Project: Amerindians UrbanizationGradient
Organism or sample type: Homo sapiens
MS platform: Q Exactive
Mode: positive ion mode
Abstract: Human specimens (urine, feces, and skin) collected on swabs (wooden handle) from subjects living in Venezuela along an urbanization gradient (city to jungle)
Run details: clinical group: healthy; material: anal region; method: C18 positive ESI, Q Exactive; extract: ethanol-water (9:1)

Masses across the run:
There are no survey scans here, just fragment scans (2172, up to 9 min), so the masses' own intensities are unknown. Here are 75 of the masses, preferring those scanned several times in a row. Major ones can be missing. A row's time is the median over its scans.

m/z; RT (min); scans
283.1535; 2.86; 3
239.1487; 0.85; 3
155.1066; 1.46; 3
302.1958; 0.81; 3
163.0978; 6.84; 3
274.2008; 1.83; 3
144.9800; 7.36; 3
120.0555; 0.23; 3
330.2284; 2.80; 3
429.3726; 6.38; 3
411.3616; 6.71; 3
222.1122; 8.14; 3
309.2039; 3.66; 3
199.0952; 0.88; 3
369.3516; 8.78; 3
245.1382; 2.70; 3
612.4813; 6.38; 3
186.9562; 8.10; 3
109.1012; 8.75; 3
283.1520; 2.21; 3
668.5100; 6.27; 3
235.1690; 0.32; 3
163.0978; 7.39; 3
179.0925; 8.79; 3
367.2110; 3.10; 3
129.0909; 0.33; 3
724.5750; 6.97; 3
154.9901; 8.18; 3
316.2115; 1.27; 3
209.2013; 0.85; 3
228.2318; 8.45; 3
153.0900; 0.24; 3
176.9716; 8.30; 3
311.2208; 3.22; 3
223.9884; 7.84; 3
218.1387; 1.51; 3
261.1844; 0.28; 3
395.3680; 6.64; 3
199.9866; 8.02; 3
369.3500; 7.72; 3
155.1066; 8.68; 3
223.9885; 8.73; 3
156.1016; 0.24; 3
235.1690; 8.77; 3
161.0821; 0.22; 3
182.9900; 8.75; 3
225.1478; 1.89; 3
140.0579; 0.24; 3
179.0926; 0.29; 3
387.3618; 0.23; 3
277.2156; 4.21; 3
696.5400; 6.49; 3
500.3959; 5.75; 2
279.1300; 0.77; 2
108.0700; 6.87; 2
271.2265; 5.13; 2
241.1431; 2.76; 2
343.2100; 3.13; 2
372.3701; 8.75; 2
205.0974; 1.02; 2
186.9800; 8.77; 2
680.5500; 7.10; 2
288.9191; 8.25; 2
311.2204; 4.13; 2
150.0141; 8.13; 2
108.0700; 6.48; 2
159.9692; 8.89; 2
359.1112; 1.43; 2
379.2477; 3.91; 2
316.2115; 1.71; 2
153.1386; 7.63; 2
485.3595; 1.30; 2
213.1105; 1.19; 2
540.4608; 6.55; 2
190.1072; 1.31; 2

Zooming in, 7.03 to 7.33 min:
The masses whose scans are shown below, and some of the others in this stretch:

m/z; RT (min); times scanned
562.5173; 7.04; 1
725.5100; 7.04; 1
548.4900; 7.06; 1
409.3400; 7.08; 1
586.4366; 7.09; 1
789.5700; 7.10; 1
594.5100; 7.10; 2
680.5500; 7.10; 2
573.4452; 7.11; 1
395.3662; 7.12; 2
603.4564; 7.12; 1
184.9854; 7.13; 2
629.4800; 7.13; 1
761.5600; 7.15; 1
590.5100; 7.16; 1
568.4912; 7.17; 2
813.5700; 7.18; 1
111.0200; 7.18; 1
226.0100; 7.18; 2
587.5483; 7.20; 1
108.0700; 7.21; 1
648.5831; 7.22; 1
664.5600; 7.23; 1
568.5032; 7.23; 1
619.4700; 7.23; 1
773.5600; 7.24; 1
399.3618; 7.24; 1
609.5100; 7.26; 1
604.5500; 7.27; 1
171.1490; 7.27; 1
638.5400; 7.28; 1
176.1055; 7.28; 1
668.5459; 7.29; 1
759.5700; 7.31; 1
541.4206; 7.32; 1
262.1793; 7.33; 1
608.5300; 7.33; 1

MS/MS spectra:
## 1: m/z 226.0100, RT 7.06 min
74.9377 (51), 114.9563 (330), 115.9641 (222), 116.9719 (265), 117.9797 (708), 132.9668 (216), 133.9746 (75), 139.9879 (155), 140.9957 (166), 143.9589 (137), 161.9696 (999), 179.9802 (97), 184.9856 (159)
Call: Likely inorganic or metal-containing ion.

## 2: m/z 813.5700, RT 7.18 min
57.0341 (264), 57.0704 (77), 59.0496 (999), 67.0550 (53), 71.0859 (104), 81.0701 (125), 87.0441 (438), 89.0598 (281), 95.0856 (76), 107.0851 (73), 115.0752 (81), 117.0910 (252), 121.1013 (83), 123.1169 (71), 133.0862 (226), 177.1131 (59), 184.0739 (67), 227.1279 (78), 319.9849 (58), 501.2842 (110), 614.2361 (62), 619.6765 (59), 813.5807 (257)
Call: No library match. No formula scored well. Low-mass fragments fit 123.1169 C9H15+, 107.0851 C8H11+, 95.0856 C7H11+, 89.0598 C4H9O2+, 87.0441 C4H7O2+, 81.0701 C6H9+, 71.0859 C5H11+, 67.0550 C5H7+, 59.0496 C3H7O+, 57.0704 C4H9+, 57.0341 C3H5O+. Possible markers: 89.0598 (polyethylene glycol unit).

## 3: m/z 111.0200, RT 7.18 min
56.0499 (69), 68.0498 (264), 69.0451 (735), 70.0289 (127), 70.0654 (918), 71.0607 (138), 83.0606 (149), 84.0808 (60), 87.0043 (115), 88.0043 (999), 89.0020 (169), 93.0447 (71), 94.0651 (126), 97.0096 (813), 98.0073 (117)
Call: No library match. No formula scored well.

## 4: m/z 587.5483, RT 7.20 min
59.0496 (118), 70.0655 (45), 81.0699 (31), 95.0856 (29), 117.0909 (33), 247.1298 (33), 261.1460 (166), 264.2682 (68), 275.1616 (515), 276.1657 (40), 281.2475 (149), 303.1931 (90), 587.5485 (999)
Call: Ion formula probably C36H72N2NaO2+. This ion alone may not settle the call.

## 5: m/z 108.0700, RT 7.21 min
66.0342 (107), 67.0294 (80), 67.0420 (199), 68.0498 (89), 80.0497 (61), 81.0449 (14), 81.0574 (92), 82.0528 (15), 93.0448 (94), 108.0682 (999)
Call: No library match. No formula scored well. Low-mass fragments fit 93.0448 C5H5N2+, 81.0449 C4H5N2+, 80.0497 C5H6N+, 68.0498 C4H6N+, 67.0294 C3H3N2+, 66.0342 C4H4N+.

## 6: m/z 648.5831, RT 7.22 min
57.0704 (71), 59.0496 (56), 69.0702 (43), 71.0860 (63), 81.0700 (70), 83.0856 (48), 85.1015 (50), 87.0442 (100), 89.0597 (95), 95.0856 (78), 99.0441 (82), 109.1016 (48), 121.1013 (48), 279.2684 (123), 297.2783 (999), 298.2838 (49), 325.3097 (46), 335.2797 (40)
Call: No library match. No formula scored well. Low-mass fragments fit 95.0856 C7H11+, 89.0597 C4H9O2+, 87.0442 C4H7O2+, 85.1015 C6H13+, 81.0700 C6H9+, 71.0860 C5H11+, 59.0496 C3H7O+, 57.0704 C4H9+.

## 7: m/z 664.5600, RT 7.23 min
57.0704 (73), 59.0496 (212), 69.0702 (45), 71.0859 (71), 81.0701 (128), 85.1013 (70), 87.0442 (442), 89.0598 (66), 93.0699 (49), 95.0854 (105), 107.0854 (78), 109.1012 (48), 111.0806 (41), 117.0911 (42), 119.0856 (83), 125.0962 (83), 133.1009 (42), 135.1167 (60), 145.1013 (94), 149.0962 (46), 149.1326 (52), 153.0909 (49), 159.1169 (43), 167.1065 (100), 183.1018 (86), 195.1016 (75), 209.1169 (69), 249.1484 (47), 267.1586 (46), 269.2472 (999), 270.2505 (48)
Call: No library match. No formula scored well. Low-mass fragments fit 149.1326 C11H17+, 145.1013 C11H13+, 135.1167 C10H15+, 119.0856 C9H11+, 107.0854 C8H11+, 95.0854 C7H11+, 89.0598 C4H9O2+, 87.0442 C4H7O2+, 85.1013 C6H13+, 81.0701 C6H9+, 71.0859 C5H11+, 59.0496 C3H7O+, 57.0704 C4H9+.

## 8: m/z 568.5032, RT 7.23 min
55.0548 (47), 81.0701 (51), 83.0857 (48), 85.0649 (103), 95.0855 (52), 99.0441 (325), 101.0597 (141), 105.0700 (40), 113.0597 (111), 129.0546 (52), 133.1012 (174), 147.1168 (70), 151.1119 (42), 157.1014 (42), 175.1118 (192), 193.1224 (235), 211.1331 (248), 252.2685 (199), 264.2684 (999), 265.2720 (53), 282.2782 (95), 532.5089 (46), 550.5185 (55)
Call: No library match. Formula candidates: C33H66N3O4+, score 0.08. Low-mass fragments fit 147.1168 C11H15+, 95.0855 C7H11+, 85.0649 C5H9O+, 81.0701 C6H9+.

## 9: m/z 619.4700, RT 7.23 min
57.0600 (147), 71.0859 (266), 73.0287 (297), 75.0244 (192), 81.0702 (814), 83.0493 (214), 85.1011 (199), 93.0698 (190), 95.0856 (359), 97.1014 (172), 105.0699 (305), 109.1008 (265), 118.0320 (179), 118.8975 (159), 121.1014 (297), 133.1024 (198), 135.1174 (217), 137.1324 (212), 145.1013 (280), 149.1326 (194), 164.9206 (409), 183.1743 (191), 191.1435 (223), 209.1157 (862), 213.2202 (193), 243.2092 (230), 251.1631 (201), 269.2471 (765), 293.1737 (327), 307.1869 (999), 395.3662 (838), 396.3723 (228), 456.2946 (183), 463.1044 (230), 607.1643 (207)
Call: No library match. No formula scored well. Low-mass fragments fit 149.1326 C11H17+, 145.1013 C11H13+, 137.1324 C10H17+, 135.1174 C10H15+, 109.1008 C8H13+, 105.0699 C8H9+, 97.1014 C7H13+, 95.0856 C7H11+, 93.0698 C7H9+, 85.1011 C6H13+, 83.0493 C5H7O+, 81.0702 C6H9+, 73.0287 C3H5O2+, 71.0859 C5H11+.

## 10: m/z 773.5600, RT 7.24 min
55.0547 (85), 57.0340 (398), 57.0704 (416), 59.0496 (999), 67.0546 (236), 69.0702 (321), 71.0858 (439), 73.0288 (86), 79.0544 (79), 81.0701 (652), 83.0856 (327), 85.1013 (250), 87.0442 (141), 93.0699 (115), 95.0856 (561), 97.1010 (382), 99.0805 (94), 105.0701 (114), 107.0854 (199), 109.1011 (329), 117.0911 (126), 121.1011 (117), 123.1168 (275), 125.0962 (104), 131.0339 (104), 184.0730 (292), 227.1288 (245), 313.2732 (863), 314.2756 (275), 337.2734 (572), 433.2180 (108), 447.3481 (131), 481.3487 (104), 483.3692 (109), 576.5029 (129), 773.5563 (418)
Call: C39H81O14+; most likely C39H80O14 as [M+H]+. No structure assigned. A better scan would help confirm this.
Peak formulas, by exact mass:
773.5563 C39H81O14+ precursor
337.2734 C21H37O3+
313.2732 C19H37O3+
227.1288 C12H19O4+
131.0339 C5H7O4+
123.1168 C9H15+
117.0911 C6H13O2+
109.1011 C8H13+
107.0854 C8H11+
105.0701 C8H9+
99.0805 C6H11O+
97.1010 C7H13+
95.0856 C7H11+
93.0699 C7H9+
87.0442 C4H7O2+
85.1013 C6H13+
83.0856 C6H11+
81.0701 C6H9+
79.0544 C6H7+
73.0288 C3H5O2+
71.0858 C5H11+
69.0702 C5H9+
67.0546 C5H7+
59.0496 C3H7O+
57.0704 C4H9+
57.0340 C3H5O+
55.0547 C4H7+
Candidates for C39H80O14 [M+H]+, with the chance of each:
CC(O)COC(C)COC(C)COC(C)COC(C)COC(C)COC(C)COC(C)COC(C)COC(C)COC(C)COC(C)COC(C)CO 0.42
none of these 0.58

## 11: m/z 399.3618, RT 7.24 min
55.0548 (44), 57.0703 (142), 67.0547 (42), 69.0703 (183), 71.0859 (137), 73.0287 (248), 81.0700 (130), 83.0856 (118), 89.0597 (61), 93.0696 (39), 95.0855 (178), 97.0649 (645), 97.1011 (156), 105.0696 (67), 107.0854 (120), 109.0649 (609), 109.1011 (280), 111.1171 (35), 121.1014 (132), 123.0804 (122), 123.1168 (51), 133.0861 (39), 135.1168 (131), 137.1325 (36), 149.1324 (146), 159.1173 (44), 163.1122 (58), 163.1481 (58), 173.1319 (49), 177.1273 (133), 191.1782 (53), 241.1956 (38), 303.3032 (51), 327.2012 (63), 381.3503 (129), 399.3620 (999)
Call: Tentatively campest-4-en-3-one, CC(C)C(C)CCC(C)C1CCC2C3CCC4=CC(=O)CCC4(C)C3CCC12C (C28H46O, [M+H]+).
Peak formulas, by exact mass:
399.3620 C28H47O+ precursor
381.3503 C28H45+ loss of H2O
303.3032 C22H39+ loss of C6H8O
241.1956 C18H25+
177.1273 C12H17O+
173.1319 C13H17+
163.1481 C12H19+
163.1122 C11H15O+
159.1173 C12H15+
149.1324 C11H17+
137.1325 C10H17+
135.1168 C10H15+
123.1168 C9H15+
123.0804 C8H11O+
111.1171 C8H15+
109.1011 C8H13+
109.0649 C7H9O+
107.0854 C8H11+
105.0696 C8H9+
97.1011 C7H13+
97.0649 C6H9O+
95.0855 C7H11+
93.0696 C7H9+
83.0856 C6H11+
81.0700 C6H9+
71.0859 C5H11+
69.0703 C5H9+
67.0547 C5H7+
57.0703 C4H9+
55.0548 C4H7+
Candidates for C28H46O [M+H]+, with the chance of each:
campest-4-en-3-one, CC(C)C(C)CCC(C)C1CCC2C3CCC4=CC(=O)CCC4(C)C3CCC12C 0.65
CCC(C)CCCC(C)C1CCC2C3CCC4=CC(=O)CCC4(C)C3CCC12C 0.03
none of these 0.32

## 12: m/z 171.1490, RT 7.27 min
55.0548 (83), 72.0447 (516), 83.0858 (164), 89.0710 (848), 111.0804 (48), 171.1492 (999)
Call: C9H19N2O+; most likely C9H18N2O as [M+H]+. No structure assigned.
Peak formulas, by exact mass:
171.1492 C9H19N2O+ precursor
111.0804 C7H11O+ loss of C2H8N2
89.0710 C3H9N2O+ loss of C6H10
83.0858 C6H11+ loss of C3H8N2O
72.0447 C3H6NO+ loss of C6H13N
55.0548 C4H7+
Candidates for C9H18N2O [M+H]+, with the chance of each:
3-Cyclohexyl-1,1-dimethylurea, CN(C)C(=O)NC1CCCCC1 0.28
none of these 0.72

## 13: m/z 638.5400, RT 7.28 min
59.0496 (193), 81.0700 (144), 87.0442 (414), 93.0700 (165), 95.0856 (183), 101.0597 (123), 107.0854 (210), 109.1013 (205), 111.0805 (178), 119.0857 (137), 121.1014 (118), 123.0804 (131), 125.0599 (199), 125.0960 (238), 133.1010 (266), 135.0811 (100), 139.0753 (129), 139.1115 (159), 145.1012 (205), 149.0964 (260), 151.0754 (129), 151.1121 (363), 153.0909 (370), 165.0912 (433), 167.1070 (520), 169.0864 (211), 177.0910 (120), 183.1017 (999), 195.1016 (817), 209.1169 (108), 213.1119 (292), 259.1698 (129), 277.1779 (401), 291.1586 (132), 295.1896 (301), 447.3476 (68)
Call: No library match. No formula scored well. Low-mass fragments fit 151.1121 C10H15O+, 149.0964 C10H13O+, 145.1012 C11H13+, 135.0811 C9H11O+, 125.0599 C7H9O2+, 119.0857 C9H11+, 109.1013 C8H13+, 107.0854 C8H11+, 95.0856 C7H11+, 93.0700 C7H9+, 87.0442 C4H7O2+, 81.0700 C6H9+, 59.0496 C3H7O+.

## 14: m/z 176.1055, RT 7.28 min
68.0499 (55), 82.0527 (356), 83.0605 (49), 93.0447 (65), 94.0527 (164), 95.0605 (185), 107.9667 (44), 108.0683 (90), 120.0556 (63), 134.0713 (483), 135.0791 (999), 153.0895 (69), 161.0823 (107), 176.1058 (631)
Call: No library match. No formula scored well. Low-mass fragments fit 134.0713 C7H8N3+, 120.0556 C6H6N3+, 68.0499 C4H6N+.

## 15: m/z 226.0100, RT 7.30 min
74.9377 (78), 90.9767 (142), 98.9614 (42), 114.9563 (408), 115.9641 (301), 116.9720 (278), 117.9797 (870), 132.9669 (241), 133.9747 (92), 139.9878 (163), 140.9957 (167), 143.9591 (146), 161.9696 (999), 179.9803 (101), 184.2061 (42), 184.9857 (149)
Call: Likely inorganic or metal-containing ion.

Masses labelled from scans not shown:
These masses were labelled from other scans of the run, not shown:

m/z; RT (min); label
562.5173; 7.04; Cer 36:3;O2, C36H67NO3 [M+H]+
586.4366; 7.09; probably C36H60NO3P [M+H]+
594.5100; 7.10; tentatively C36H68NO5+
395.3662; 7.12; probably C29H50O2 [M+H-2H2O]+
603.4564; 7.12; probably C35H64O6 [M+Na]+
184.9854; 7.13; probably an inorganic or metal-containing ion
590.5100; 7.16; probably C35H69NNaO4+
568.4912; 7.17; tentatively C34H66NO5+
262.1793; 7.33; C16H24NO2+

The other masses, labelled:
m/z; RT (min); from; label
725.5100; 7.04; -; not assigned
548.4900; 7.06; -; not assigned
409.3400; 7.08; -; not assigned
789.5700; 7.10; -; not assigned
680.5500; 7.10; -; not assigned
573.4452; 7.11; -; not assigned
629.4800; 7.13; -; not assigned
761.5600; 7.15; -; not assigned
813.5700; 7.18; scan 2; not assigned
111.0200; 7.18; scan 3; not assigned
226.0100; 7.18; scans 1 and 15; probably an inorganic or metal-containing ion
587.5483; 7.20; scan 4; tentatively C36H72N2NaO2+
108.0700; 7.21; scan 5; not assigned
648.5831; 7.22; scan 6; not assigned
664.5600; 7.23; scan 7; not assigned
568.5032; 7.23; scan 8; not assigned
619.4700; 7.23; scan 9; not assigned
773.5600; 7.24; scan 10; probably C39H80O14 [M+H]+
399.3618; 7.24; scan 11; tentatively campest-4-en-3-one, C28H46O [M+H]+
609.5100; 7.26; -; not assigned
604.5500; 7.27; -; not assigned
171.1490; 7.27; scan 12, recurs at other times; probably C9H18N2O [M+H]+ (perhaps background, or a peak's tail)
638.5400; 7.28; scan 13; not assigned
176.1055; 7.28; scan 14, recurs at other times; not assigned (perhaps background, or a peak's tail)
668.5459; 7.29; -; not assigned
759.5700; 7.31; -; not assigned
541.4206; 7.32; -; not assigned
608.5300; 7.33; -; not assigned